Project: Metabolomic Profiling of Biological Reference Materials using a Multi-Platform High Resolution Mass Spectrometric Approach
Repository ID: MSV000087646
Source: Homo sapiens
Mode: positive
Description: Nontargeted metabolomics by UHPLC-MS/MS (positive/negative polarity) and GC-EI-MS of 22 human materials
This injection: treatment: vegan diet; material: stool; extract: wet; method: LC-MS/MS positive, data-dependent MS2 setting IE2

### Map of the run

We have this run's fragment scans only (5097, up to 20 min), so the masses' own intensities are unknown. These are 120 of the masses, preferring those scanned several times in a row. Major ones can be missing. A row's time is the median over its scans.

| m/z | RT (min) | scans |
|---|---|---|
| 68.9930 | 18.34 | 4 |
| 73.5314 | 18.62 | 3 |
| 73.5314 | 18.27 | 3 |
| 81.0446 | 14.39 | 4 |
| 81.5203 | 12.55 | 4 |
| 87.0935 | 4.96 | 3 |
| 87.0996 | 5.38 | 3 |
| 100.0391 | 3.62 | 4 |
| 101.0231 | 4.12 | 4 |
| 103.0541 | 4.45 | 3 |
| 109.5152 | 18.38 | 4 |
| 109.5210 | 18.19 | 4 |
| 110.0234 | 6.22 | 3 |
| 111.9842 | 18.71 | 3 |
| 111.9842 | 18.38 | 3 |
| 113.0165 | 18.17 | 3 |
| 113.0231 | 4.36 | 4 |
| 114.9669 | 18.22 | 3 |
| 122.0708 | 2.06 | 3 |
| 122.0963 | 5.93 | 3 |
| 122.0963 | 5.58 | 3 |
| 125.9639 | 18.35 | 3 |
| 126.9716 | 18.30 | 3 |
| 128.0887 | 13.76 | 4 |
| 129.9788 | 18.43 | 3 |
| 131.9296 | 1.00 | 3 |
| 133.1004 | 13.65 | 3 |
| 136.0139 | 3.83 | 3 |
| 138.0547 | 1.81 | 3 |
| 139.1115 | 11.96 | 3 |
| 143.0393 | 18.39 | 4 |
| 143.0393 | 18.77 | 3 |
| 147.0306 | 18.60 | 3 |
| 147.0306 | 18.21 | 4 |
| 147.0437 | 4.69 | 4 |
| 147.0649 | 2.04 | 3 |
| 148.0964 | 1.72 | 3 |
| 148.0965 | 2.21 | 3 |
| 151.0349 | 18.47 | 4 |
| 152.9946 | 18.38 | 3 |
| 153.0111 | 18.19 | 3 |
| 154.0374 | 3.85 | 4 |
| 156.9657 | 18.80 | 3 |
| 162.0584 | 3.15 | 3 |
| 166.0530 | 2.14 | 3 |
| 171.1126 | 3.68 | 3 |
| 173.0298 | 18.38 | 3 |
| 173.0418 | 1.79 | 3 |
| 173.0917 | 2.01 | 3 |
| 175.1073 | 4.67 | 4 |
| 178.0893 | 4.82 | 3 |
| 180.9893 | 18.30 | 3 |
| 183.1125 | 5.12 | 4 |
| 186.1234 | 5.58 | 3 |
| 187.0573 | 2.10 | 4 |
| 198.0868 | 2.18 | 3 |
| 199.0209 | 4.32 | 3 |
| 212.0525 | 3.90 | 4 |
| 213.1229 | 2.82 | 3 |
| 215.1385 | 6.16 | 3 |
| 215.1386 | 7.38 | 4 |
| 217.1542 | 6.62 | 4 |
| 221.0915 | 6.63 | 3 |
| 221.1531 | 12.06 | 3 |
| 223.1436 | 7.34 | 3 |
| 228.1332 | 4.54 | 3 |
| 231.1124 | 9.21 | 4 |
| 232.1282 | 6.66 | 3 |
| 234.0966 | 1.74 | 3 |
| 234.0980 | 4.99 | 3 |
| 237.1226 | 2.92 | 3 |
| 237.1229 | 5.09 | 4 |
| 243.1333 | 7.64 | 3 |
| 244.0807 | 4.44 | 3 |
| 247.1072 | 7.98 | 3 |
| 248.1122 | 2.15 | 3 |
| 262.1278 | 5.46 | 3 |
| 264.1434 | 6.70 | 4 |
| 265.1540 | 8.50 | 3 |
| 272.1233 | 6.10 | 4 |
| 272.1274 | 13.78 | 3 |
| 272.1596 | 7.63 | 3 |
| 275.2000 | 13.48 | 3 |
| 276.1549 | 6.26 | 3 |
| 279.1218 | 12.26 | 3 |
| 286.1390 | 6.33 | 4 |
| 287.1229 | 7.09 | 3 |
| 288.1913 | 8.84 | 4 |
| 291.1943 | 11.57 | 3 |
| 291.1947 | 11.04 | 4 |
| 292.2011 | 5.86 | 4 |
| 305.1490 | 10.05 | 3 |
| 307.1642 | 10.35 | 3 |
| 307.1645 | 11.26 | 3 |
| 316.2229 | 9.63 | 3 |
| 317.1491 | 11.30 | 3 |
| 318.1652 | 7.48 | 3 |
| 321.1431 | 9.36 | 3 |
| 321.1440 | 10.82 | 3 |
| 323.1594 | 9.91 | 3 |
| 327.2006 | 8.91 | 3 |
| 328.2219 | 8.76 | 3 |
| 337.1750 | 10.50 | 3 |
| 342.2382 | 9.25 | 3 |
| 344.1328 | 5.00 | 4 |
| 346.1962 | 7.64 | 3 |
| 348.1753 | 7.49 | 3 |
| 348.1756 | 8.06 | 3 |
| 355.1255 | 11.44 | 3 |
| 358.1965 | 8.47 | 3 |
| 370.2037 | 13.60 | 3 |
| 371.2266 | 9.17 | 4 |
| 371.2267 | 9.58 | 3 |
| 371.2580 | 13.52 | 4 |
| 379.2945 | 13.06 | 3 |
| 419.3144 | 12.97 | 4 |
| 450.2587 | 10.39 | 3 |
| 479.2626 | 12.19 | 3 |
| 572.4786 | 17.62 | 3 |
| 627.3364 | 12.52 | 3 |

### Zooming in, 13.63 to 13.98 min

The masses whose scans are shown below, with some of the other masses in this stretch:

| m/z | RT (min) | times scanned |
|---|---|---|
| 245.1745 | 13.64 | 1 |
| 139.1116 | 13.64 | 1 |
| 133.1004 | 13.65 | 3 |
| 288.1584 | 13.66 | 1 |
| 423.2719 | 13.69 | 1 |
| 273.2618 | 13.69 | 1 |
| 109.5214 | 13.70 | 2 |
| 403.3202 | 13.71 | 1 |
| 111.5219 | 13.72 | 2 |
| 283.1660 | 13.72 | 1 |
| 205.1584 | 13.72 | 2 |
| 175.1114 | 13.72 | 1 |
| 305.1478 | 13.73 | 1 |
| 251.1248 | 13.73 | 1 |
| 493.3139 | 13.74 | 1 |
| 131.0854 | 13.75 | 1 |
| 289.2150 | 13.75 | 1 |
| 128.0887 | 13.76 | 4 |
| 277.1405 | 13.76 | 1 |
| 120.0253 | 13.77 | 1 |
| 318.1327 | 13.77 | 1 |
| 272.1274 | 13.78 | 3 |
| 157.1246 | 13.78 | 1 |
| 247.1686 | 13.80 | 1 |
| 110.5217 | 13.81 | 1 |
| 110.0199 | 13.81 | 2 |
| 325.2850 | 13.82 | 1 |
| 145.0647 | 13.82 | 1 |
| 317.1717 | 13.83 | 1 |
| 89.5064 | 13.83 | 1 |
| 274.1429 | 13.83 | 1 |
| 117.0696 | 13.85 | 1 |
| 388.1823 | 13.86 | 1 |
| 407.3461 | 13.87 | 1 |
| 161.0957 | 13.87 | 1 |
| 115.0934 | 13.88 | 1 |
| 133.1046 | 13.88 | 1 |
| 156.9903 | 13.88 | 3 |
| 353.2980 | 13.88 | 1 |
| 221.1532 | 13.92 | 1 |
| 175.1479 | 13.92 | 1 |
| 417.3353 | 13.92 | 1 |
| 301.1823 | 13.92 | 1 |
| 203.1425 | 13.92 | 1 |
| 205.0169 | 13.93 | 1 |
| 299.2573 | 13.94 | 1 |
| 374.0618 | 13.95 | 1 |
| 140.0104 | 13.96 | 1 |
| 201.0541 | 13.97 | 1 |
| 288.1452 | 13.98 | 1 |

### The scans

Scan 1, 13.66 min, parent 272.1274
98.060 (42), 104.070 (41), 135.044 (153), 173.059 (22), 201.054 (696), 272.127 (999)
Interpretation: Level 3: C16H17NO3 | [M+H]+ | Piperyline or isomer | O=C(C=CC=Cc1ccc2c(c1)OCO2)N1CCCC1. Class: Benzodioxoles.
Fragment ions:
  98.060 = C5H8NO+
  135.044 = C8H7O2+
  173.059 = C11H9O2+ loss of C5H9NO
  201.054 = C12H9O3+ loss of C4H9N
  272.127 = precursor

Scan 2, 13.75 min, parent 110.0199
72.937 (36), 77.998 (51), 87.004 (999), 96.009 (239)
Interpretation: Reads as inorganic or metal-containing ion. (p = 0.92)

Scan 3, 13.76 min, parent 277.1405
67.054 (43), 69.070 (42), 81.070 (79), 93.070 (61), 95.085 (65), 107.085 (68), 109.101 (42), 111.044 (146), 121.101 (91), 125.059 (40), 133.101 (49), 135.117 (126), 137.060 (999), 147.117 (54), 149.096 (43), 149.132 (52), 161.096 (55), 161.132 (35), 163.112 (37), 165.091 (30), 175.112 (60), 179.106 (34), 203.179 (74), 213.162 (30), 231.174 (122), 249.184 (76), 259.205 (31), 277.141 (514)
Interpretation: Likely formula C14H22O4 ([M+Na]+, ion C14H22NaO4+). This scan alone may not settle the call. (p = 0.84).
Fragment ions:
  67.054 = C5H7+
  69.070 = C5H9+
  81.070 = C6H9+
  93.070 = C7H9+
  95.085 = C7H11+
  107.085 = C8H11+
  109.101 = C8H13+
  111.044 = C6H7O2+
  121.101 = C9H13+
  125.059 = C7H9O2+
  133.101 = C10H13+
  135.117 = C10H15+
  137.060 = C8H9O2+
  147.117 = C11H15+
  149.096 = C10H13O+
  149.132 = C11H17+
  161.096 = C11H13O+
  175.112 = C12H15O+
  277.141 = precursor

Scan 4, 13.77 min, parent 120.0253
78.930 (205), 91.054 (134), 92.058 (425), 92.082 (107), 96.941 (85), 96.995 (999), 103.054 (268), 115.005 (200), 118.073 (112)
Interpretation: No formula scored well. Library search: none.

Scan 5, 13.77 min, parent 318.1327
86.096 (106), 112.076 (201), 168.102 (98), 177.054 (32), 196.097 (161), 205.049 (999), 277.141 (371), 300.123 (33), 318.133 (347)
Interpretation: Tentatively Piperodione, O=C(CCC(=O)c1ccc2c(c1)OCO2)C(=O)N1CCCCC1 (C17H19NO5, [M+H]+). (p = 0.70).
Fragment ions:
  86.096 = C5H12N+
  112.076 = C6H10NO+
  168.102 = C9H14NO2+
  196.097 = C10H14NO3+
  205.049 = C11H9O4+
  318.133 = precursor
Ranked candidates for C17H19NO5 [M+H]+:
  Piperodione, O=C(CCC(=O)c1ccc2c(c1)OCO2)C(=O)N1CCCCC1 0.70
  not listed 0.30

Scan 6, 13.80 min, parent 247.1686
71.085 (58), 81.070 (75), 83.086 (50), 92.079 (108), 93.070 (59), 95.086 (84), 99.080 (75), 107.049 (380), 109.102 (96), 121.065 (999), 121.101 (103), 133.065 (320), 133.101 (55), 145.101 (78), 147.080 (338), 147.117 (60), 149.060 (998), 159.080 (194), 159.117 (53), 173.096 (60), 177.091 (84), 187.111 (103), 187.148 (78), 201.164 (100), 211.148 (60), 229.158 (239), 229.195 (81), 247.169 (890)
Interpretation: Ion formula C16H23O2+; adduct and structure open. (p = 1.00).
Fragment ions:
  71.085 = C5H11+
  81.070 = C6H9+
  83.086 = C6H11+
  93.070 = C7H9+
  95.086 = C7H11+
  99.080 = C6H11O+
  107.049 = C7H7O+
  109.102 = C8H13+
  121.065 = C8H9O+
  121.101 = C9H13+
  133.065 = C9H9O+
  133.101 = C10H13+
  145.101 = C11H13+
  147.080 = C10H11O+
  147.117 = C11H15+
  149.060 = C9H9O2+ loss of C7H14
  159.080 = C11H11O+ loss of C5H12O
  159.117 = C12H15+ loss of C4H8O2
  173.096 = C12H13O+ loss of C4H10O
  177.091 = C11H13O2+ loss of C5H10
  187.111 = C13H15O+ loss of C3H8O
  187.148 = C14H19+ loss of C2H4O2
  201.164 = C15H21+ loss of CH2O2
  211.148 = C16H19+ loss of 2 H2O
  229.158 = C16H21O+ loss of H2O
  247.169 = precursor

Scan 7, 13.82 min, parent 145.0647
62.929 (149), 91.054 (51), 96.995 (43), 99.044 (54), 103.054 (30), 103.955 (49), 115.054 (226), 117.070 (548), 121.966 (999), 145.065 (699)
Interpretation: Ion formula C10H9O+; adduct and structure open. Possibly formed in the source.

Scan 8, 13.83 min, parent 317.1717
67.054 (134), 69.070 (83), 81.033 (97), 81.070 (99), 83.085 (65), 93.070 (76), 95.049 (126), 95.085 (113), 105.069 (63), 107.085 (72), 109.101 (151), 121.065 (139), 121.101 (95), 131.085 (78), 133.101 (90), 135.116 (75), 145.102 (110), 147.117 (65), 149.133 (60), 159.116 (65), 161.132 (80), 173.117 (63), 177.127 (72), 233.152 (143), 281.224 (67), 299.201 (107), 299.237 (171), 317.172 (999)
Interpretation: Best ion formula, uncertain: C17H26NaO4+. Another ion of the same compound would help confirm this. (p = 0.82).
Fragment ions:
  67.054 = C5H7+
  69.070 = C5H9+
  81.033 = C5H5O+
  81.070 = C6H9+
  83.085 = C6H11+
  93.070 = C7H9+
  95.049 = C6H7O+
  95.085 = C7H11+
  105.069 = C8H9+
  107.085 = C8H11+
  109.101 = C8H13+
  121.065 = C8H9O+
  121.101 = C9H13+
  131.085 = C10H11+
  133.101 = C10H13+
  135.116 = C10H15+
  145.102 = C11H13+
  147.117 = C11H15+
  149.133 = C11H17+
  159.116 = C12H15+
  161.132 = C12H17+
  173.117 = C9H17O3+
  177.127 = C12H17O+
  233.152 = C15H21O2+ loss of C2H5NaO2
  317.172 = precursor

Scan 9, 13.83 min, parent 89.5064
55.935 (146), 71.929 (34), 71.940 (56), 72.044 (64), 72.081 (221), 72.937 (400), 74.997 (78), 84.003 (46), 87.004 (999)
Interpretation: No formula scored well. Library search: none.

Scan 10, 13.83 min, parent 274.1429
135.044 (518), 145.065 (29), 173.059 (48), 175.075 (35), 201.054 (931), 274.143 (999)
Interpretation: Putatively Piperlonguminine (C16H19NO3, [M+H]+): CC(C)CNC(=O)C=CC=Cc1ccc2c(c1)OCO2. (Benzodioxoles).
Fragment ions:
  135.044 = C8H7O2+
  145.065 = C10H9O+
  173.059 = C11H9O2+
  175.075 = C11H11O2+ loss of C5H9NO
  201.054 = C12H9O3+ loss of C4H11N
  274.143 = precursor

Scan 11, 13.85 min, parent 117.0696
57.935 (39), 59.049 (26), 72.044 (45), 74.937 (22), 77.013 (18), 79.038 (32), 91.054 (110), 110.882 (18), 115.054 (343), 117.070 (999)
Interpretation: Ion formula C9H9+; adduct and structure open.

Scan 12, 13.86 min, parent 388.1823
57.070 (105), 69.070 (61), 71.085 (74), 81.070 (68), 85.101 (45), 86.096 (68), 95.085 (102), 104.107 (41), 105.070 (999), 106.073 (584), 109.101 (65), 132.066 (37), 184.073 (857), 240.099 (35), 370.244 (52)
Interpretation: Fragments with one fitting formula: 109.101 C8H13+, 105.070 C8H9+, 95.085 C7H11+, 86.096 C5H12N+, 81.070 C6H9+, 71.085 C5H11+, 69.070 C5H9+, 57.070 C4H9+. No formula scored well. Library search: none.

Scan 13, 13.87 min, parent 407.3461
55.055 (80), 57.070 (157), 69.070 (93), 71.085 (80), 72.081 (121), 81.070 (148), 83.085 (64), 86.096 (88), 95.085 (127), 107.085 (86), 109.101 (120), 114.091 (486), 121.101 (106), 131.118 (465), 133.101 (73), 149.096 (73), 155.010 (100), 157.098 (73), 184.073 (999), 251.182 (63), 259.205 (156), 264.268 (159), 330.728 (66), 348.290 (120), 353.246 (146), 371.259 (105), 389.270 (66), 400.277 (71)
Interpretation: Fragments with one fitting formula: 149.096 C10H13O+, 133.101 C10H13+, 131.118 C6H15N2O+, 121.101 C9H13+, 114.091 C6H12NO+, 109.101 C8H13+, 107.085 C8H11+, 95.085 C7H11+, 86.096 C5H12N+, 83.085 C6H11+, 81.070 C6H9+, 72.081 C4H10N+, 71.085 C5H11+, 69.070 C5H9+, 57.070 C4H9+, 55.055 C4H7+. No formula scored well. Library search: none.

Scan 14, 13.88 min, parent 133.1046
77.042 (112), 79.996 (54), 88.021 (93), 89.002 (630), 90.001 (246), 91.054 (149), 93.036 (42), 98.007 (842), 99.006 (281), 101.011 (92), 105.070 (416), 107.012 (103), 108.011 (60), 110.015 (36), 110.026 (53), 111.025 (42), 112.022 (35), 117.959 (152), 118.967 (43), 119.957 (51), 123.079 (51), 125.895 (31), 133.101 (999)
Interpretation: Losses from the precursor: C4H8 to 77.042. No formula scored well. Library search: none.

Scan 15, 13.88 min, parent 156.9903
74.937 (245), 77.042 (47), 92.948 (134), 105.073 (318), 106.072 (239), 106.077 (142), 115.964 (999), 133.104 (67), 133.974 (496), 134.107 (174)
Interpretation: Reads as inorganic or metal-containing ion. This scan alone may not settle the call. (p = 0.78)

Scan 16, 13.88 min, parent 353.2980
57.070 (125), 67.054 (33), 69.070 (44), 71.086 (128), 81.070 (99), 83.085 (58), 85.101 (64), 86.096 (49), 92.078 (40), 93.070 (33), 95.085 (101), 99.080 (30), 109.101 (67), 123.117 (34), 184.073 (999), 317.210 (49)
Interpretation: Fragments with one fitting formula: 109.101 C8H13+, 95.085 C7H11+, 85.101 C6H13+, 83.085 C6H11+, 81.070 C6H9+, 71.086 C5H11+, 57.070 C4H9+. No formula scored well. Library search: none.

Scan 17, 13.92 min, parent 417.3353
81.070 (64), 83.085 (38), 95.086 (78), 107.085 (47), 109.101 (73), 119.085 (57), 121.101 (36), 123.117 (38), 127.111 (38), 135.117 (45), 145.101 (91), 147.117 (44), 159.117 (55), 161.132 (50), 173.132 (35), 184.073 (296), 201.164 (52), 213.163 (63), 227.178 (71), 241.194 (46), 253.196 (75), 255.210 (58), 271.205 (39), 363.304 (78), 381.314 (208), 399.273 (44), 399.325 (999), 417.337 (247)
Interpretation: Ion formula C27H45O3+; adduct and structure open. (p = 1.00). Class: Steroids and steroid derivatives.
Fragment ions:
  81.070 = C6H9+
  95.086 = C7H11+
  107.085 = C8H11+
  109.101 = C8H13+
  119.085 = C9H11+
  135.117 = C10H15+
  145.101 = C11H13+
  147.117 = C11H15+
  159.117 = C12H15+
  161.132 = C12H17+
  201.164 = C15H21+
  213.163 = C16H21+
  227.178 = C17H23+
  241.194 = C18H25+
  255.210 = C19H27+
  363.304 = C27H39+ loss of 3 H2O
  381.314 = C27H41O+ loss of 2 H2O
  399.325 = C27H43O2+ loss of H2O
  417.337 = precursor

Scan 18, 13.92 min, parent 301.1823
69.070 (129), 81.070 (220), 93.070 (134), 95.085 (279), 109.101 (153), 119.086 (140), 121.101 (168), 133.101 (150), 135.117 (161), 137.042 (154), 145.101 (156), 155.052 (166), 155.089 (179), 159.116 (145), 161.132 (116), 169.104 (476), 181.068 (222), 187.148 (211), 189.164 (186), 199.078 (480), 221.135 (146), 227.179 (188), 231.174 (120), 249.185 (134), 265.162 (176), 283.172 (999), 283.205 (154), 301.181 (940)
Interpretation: Formula only (level 4): ion C16H29O3S+; adduct uncertain.
Fragment ions:
  69.070 = C5H9+
  81.070 = C6H9+
  93.070 = C7H9+
  95.085 = C7H11+
  109.101 = C8H13+
  119.086 = C9H11+
  121.101 = C9H13+
  133.101 = C10H13+
  135.117 = C10H15+
  137.042 = C8H9S+
  145.101 = C11H13+
  155.052 = C8H11OS+
  155.089 = C9H15S+
  159.116 = C12H15+
  161.132 = C12H17+
  169.104 = C10H17S+
  187.148 = C14H19+
  189.164 = C14H21+
  199.078 = C10H15O2S+
  231.174 = C16H23O+
  249.185 = C16H25O2+
  265.162 = C16H25OS+ loss of 2 H2O
  283.172 = C16H27O2S+ loss of H2O
  301.181 = precursor

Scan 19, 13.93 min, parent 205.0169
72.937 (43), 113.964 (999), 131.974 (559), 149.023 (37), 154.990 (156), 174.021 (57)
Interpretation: Reads as inorganic or metal-containing ion. (p = 0.80)

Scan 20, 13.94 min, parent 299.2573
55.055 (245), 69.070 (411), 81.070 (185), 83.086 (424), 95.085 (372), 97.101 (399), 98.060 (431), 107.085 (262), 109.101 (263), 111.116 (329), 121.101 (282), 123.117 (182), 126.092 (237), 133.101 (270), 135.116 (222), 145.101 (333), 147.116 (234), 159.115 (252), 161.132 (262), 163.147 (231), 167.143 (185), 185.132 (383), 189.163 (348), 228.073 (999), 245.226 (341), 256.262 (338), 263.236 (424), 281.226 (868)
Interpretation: Ion formula C18H35O3+; adduct and structure open. (p = 0.99).
Fragment ions:
  55.055 = C4H7+
  69.070 = C5H9+
  81.070 = C6H9+
  83.086 = C6H11+
  95.085 = C7H11+
  97.101 = C7H13+
  107.085 = C8H11+
  109.101 = C8H13+
  111.116 = C8H15+
  121.101 = C9H13+
  123.117 = C9H15+
  133.101 = C10H13+
  135.116 = C10H15+
  145.101 = C11H13+
  147.116 = C11H15+
  161.132 = C12H17+
  163.147 = C12H19+
  167.143 = C11H19O+
  245.226 = C18H29+ loss of 3 H2O
  263.236 = C18H31O+ loss of 2 H2O
Ranked candidates for C18H34O3 [M+H]+:
  FA 18:1+1O, CCCCCCCCC1OC1CCCCCCCC(=O)O 0.10
  not listed 0.90

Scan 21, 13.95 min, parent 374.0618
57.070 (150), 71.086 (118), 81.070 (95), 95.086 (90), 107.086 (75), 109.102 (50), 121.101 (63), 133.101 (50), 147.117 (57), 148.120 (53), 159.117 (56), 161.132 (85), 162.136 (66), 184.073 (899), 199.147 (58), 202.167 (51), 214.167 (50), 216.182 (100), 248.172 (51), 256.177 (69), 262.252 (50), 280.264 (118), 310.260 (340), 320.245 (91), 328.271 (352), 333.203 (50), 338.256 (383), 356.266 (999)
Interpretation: Fragments with one fitting formula: 161.132 C12H17+, 159.117 C12H15+, 147.117 C11H15+, 121.101 C9H13+, 107.086 C8H11+, 95.086 C7H11+, 81.070 C6H9+, 71.086 C5H11+, 57.070 C4H9+. No formula scored well. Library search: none.

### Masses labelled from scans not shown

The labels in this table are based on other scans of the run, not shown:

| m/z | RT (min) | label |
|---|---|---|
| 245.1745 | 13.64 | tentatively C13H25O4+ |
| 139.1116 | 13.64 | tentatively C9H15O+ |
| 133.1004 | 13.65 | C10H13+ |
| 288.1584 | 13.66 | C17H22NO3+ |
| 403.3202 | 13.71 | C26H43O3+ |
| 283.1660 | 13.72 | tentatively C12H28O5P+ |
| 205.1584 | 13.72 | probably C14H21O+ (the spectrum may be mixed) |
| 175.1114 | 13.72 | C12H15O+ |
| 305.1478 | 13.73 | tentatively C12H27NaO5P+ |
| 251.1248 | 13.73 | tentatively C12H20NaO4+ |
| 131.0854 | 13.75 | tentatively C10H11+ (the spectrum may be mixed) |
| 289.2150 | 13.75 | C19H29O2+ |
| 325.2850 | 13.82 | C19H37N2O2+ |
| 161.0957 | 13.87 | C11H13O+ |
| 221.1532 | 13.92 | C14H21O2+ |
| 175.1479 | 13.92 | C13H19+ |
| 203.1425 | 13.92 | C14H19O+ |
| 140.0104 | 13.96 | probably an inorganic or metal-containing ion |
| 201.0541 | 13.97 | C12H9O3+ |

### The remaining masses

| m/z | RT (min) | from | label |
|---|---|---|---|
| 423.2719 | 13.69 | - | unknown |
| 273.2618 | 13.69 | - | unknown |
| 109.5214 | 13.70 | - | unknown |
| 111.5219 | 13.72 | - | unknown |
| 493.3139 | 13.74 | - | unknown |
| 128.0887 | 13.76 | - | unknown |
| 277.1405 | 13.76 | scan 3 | probably C14H22O4 [M+Na]+ |
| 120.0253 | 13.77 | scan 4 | unknown |
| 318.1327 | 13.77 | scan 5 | tentatively Piperodione, C17H19NO5 [M+H]+ |
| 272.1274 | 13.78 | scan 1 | tentatively Piperyline or an isomer, C16H17NO3 [M+H]+ |
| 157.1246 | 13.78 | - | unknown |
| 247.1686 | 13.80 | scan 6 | C16H23O2+ |
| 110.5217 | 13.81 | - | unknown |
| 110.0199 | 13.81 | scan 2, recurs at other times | probably an inorganic or metal-containing ion (perhaps background, or a peak's tail) |
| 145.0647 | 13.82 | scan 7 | probably C10H9O+ |
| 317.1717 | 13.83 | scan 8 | tentatively C17H26NaO4+ |
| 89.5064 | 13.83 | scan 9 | unknown |
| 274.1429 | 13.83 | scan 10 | putatively Piperlonguminine, C16H19NO3 [M+H]+ |
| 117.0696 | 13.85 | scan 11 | probably C9H9+ |
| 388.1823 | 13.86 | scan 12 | unknown |
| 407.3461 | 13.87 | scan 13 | unknown |
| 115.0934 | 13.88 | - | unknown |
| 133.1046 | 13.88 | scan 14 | unknown |
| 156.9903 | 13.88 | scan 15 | probably an inorganic or metal-containing ion |
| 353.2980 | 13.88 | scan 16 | unknown |
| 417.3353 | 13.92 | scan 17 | C27H45O3+ |
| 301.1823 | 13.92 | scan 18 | C16H29O3S+ |
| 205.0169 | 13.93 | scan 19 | probably an inorganic or metal-containing ion |
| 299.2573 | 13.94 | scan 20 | C18H35O3+ |
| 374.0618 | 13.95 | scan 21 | unknown |
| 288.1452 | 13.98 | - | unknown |